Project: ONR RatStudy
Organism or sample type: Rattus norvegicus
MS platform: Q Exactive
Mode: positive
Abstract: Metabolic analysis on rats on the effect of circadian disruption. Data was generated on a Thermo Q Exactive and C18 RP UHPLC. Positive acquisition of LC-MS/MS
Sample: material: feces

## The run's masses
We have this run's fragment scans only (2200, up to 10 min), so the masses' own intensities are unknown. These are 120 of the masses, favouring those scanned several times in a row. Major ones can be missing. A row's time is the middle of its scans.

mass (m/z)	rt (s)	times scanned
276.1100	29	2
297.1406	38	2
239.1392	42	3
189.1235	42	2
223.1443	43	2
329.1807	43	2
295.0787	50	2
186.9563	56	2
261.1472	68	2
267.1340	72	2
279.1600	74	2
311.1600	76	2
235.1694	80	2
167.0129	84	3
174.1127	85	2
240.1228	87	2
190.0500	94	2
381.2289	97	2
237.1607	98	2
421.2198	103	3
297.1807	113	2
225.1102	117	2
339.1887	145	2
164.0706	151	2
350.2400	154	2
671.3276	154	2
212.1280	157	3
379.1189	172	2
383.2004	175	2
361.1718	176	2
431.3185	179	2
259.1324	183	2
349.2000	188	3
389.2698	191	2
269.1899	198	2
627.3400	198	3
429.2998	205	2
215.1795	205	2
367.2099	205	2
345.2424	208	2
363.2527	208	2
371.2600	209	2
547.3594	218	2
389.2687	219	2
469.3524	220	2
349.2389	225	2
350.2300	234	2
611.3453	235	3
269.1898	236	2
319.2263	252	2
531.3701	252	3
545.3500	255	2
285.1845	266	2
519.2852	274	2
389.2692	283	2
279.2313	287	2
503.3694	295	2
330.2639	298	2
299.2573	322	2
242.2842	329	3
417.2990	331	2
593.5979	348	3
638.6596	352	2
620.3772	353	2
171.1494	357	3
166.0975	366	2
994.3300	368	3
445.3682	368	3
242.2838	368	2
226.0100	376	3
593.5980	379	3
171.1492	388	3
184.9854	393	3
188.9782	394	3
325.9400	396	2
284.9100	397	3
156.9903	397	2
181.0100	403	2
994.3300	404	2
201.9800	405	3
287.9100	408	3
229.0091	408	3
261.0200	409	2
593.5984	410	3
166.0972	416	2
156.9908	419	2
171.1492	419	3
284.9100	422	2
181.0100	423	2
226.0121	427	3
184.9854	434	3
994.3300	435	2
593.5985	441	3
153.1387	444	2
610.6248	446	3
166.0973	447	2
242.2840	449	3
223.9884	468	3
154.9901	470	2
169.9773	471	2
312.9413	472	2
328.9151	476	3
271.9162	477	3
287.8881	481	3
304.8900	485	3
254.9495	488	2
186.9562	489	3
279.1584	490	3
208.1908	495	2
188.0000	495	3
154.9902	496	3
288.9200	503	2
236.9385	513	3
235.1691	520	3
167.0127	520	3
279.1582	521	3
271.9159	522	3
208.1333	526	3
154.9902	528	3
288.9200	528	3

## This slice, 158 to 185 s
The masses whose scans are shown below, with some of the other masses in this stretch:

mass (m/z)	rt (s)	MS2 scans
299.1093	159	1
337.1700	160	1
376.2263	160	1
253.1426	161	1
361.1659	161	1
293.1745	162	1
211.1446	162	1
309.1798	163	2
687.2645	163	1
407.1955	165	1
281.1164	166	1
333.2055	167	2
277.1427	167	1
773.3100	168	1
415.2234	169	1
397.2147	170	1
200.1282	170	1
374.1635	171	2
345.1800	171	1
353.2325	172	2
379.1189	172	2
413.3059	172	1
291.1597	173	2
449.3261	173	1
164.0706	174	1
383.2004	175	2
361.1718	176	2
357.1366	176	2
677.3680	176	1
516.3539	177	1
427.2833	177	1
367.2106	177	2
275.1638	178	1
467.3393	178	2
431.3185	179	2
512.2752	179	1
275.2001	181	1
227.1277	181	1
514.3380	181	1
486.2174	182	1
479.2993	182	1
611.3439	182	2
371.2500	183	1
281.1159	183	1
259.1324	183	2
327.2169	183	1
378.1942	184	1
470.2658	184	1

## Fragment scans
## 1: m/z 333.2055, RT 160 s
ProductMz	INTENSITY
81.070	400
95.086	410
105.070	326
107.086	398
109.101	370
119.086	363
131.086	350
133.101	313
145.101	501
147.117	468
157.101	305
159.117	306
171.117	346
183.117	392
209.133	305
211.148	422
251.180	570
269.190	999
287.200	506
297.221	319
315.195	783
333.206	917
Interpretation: Peaks explained: 315.195 C20H27O3+, 287.200 C19H27O2+, 269.190 C19H25O+, 251.180 C19H23+, 147.117 C11H15+, 145.101 C11H13+. The ion is C20H29O4+. Estimated probability 1.00.

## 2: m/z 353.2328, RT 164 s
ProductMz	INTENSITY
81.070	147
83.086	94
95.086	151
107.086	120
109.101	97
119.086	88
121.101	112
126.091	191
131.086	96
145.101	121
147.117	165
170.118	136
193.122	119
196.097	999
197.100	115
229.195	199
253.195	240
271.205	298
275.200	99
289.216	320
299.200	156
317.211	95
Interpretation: Neutral losses: 3 H2O to 299.200, CH2O2 + H2O to 289.216. Peaks explained: 289.216 C19H29O2+, 271.205 C19H27O+, 253.195 C19H25+, 229.195 C17H25+. C20H33O5+; most likely C20H32O5 as [M+H]+. No structure assigned. Estimated probability 0.94.

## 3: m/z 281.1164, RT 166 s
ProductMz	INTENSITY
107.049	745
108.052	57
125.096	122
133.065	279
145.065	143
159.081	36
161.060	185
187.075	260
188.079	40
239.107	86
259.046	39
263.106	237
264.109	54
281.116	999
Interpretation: Assigned product ions: 263.106 C18H15O2+, 187.075 C12H11O2+, 161.060 C10H9O2+, 145.065 C10H9O+, 133.065 C9H9O+, 107.049 C7H7O+. The ion is C18H17O3+. Estimated probability 1.00.

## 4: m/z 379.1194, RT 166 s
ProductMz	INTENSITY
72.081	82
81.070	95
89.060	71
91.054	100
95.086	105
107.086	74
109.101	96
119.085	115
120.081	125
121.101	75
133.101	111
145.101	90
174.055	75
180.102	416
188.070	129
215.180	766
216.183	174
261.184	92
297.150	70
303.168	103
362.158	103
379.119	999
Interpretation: Small ions: 133.101 C10H13+, 120.081 C8H10N+, 119.085 C9H11+, 95.086 C7H11+, 91.054 C7H7+.

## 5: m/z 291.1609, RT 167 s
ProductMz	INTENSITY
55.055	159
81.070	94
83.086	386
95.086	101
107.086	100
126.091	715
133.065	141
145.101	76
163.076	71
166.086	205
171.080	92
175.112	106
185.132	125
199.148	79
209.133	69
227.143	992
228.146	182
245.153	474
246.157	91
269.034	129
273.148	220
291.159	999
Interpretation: Peaks explained: 273.148 C17H21O3+, 245.153 C16H21O2+, 227.143 C16H19O+, 83.086 C6H11+. C17H23O4+; most likely C17H22O4 as [M+H]+. No structure assigned. Estimated probability 0.90.

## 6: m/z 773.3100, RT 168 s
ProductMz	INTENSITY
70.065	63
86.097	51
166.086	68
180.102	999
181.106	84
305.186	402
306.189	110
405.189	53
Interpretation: Small ions: 86.097 C5H12N+, 70.065 C4H8N+.

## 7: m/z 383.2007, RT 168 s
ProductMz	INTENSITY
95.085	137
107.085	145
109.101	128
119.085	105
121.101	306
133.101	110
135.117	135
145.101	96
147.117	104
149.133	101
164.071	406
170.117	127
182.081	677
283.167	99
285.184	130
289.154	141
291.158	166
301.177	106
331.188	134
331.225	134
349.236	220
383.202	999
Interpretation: Best ion formula, uncertain: C16H27N6O5+. This spectrum alone may not be enough to confirm it. Estimated probability 0.56.

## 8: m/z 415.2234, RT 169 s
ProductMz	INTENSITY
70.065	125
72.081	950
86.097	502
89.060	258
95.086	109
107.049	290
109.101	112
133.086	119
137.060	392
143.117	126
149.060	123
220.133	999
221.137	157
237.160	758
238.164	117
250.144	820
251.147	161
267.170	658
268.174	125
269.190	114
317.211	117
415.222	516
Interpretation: Assigned ions: 250.144 C14H20NO3+, 237.160 C13H21N2O2+, 220.133 C13H18NO2+, 72.081 C4H10N+. C23H31N2O5+; most likely C23H30N2O5 as [M+H]+. No structure assigned. Estimated probability 0.95. Class: Phenols.
Chance of each structure for C23H30N2O5 [M+H]+:
  COc1cc(CCC(=O)NCCCCNC(=O)CCc2ccc(O)cc2)ccc1O (in silico), p=0.21
  not listed, p=0.79

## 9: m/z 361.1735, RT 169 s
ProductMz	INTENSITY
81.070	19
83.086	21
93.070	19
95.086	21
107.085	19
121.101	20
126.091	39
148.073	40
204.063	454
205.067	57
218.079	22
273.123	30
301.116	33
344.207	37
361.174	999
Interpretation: Best ion formula, uncertain: C17H26N2NaO5+. This ion alone may not settle the call. Estimated probability 0.72.

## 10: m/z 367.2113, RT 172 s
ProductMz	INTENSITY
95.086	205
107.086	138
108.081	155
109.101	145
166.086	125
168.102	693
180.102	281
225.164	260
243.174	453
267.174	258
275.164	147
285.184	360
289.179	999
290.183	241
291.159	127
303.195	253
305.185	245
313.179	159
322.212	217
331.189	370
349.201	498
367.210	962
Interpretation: Neutral losses: H2O to 349.201, 2 H2O to 331.189, 3 H2O to 313.179, CH2O2 + H2O to 303.195. C20H31O6+; most likely C20H30O6 as [M+H]+. No structure assigned. This scan alone may not settle the call. Estimated probability 0.79.

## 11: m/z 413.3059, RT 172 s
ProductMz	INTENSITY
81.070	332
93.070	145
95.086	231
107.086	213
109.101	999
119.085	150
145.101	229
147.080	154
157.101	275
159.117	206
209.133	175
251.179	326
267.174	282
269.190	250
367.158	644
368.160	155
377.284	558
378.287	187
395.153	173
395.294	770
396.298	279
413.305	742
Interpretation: The ion is C27H41O3+. This ion alone may not settle the call. Estimated probability 0.98.

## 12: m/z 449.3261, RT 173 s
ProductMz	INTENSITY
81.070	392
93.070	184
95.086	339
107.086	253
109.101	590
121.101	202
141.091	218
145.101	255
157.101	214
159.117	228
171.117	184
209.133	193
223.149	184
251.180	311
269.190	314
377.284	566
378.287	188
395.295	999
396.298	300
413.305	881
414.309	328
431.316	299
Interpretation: Assigned product ions: 413.305 C27H41O3+, 395.295 C27H39O2+, 377.284 C27H37O+, 109.101 C8H13+. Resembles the [M+H]+ spectrum of Latimerol (CC(CCCC(CO)CO)C1CCC2C3C(O)CC4CC(O)CCC4(C)C3CC(O)C12C, m/z 453.3575); the precursor differs by -H4. So [M+H]+ of C27H44O5. The scaffold is a hypothesis.

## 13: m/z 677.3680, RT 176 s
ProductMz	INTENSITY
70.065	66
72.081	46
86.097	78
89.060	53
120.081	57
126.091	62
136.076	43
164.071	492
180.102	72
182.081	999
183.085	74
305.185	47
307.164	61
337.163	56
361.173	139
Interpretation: Small ions: 120.081 C8H10N+, 89.060 C4H9O2+, 86.097 C5H12N+, 70.065 C4H8N+.

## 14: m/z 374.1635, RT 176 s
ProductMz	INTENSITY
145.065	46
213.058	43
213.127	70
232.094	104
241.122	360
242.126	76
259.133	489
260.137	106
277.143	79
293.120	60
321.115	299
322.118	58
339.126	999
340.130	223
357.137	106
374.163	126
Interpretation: C17H28NO6S+; most likely C17H24O6S as [M+NH4]+. No structure assigned. Estimated probability 0.97.

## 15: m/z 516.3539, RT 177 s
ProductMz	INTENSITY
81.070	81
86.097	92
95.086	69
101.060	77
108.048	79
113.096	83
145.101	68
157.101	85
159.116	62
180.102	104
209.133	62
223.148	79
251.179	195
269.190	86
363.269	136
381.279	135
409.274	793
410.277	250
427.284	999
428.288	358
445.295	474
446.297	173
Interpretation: Assigned ions: 445.295 C27H41O5+, 427.284 C27H39O4+, 381.279 C26H37O2+, 251.179 C19H23+. C27H50NO8+; most likely C27H46O8 as [M+NH4]+. No structure assigned. Estimated probability 0.86. Class: Steroids and steroid derivatives.

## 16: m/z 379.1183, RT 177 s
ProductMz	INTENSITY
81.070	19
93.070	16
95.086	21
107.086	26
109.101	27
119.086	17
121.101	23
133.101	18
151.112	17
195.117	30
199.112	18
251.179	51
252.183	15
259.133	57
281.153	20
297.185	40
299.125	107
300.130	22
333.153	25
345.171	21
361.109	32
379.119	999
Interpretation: Elutes with scan 14, and together they fit one molecule, C17H24O6S, as [M+NH4]+ there and [M+Na]+ here. That would make the ion C17H24NaO6S+.

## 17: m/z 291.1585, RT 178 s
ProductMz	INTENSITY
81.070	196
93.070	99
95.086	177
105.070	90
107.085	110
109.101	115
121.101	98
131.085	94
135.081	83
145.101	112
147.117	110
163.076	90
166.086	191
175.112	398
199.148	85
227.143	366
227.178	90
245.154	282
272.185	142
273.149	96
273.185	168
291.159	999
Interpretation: Neutral losses: H2O to 273.149, CH2O2 to 245.154, CH2O2 + H2O to 227.143, C6H10O4 to 145.101. Best ion formula, uncertain: C17H23O4+. Estimated probability 0.72.

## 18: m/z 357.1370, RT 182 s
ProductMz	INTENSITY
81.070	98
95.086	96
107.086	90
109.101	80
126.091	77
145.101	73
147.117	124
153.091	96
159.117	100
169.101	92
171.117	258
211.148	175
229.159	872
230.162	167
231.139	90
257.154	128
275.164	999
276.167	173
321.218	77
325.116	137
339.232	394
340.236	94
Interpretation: Best ion formula, uncertain: C17H25O6S+. This scan alone may not settle the call. Estimated probability 0.66.

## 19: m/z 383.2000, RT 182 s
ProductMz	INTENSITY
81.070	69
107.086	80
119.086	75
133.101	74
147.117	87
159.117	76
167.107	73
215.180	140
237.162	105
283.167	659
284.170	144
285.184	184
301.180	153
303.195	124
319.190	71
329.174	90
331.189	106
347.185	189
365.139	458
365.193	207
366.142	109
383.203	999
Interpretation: Small ions: 159.117 C12H15+, 147.117 C11H15+, 133.101 C10H13+, 119.086 C9H11+, 107.086 C8H11+.

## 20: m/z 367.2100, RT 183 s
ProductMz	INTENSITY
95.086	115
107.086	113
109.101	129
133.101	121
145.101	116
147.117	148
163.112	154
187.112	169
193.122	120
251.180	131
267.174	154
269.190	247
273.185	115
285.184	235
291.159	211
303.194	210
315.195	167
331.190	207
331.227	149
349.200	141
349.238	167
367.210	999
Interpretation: Neutral losses: H2O to 349.200, 2 H2O to 331.190, CH2O2 + H2O to 303.194. Best ion formula, uncertain: C20H31O6+. This scan alone may not settle the call. Estimated probability 0.81.

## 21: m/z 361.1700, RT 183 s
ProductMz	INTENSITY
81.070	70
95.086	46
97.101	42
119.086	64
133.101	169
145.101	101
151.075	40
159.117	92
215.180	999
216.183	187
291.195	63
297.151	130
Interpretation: Small ions: 159.117 C12H15+, 145.101 C11H13+, 133.101 C10H13+, 119.086 C9H11+, 81.070 C6H9+.

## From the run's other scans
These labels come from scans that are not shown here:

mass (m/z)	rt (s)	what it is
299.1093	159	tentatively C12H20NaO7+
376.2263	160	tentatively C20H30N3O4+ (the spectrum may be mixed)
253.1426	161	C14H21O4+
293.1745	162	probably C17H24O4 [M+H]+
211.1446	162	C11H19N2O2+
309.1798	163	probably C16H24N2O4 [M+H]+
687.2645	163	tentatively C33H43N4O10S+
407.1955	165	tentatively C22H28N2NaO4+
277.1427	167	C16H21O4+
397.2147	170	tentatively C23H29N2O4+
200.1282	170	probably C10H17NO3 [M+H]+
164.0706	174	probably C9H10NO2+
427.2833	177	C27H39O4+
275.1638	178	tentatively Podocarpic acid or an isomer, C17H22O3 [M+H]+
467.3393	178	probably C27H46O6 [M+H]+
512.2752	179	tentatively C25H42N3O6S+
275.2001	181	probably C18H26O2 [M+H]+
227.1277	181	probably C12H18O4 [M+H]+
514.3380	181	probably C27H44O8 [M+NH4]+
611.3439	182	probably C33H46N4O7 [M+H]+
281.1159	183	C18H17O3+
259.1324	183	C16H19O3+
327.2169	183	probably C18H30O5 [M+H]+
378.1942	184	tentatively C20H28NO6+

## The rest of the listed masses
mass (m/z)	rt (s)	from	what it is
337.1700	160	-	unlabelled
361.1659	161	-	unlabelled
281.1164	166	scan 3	C18H17O3+
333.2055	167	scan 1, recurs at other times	C20H29O4+ (perhaps background, or a peak's tail)
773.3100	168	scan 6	unlabelled
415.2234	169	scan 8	probably C23H30N2O5 [M+H]+
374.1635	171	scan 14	probably C17H24O6S [M+NH4]+
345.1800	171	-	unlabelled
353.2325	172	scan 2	probably C20H32O5 [M+H]+
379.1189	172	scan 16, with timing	probably [M+Na]+ of the molecule that gives 374.1635 (C17H24O6S)
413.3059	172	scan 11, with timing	probably [M+H-2H2O]+ of the molecule that gives 449.3261 (C27H44O5)
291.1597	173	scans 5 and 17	probably C17H22O4 [M+H]+
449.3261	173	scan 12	probably C27H44O5 [M+H]+
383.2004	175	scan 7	tentatively C16H27N6O5+
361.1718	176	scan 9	tentatively C17H26N2NaO5+
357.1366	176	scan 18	tentatively C17H25O6S+
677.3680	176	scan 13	unlabelled
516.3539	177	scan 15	probably C27H46O8 [M+NH4]+
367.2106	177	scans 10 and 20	probably C20H30O6 [M+H]+
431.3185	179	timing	probably [M+H-2H2O]+ of the molecule that gives 467.3393 (C27H46O6)
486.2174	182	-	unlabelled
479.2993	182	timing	probably [M+H-H2O]+ of the molecule that gives 514.3380 (C27H44O8)
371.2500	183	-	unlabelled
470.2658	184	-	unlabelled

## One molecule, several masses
- At 171 s, 2 masses probably come from one molecule, C17H24O6S: 374.1635 [M+NH4]+ and 379.1189 [M+Na]+.
- At 173 s, 2 masses probably come from one molecule, C27H44O5: 449.3261 [M+H]+ and 413.3059 [M+H-2H2O]+.
- At 178 s, 2 masses probably come from one molecule, C27H46O6: 467.3393 [M+H]+ and 431.3185 [M+H-2H2O]+.
- At 181 s, 2 masses probably come from one molecule, C27H44O8: 514.3380 [M+NH4]+ and 479.2993 [M+H-H2O]+.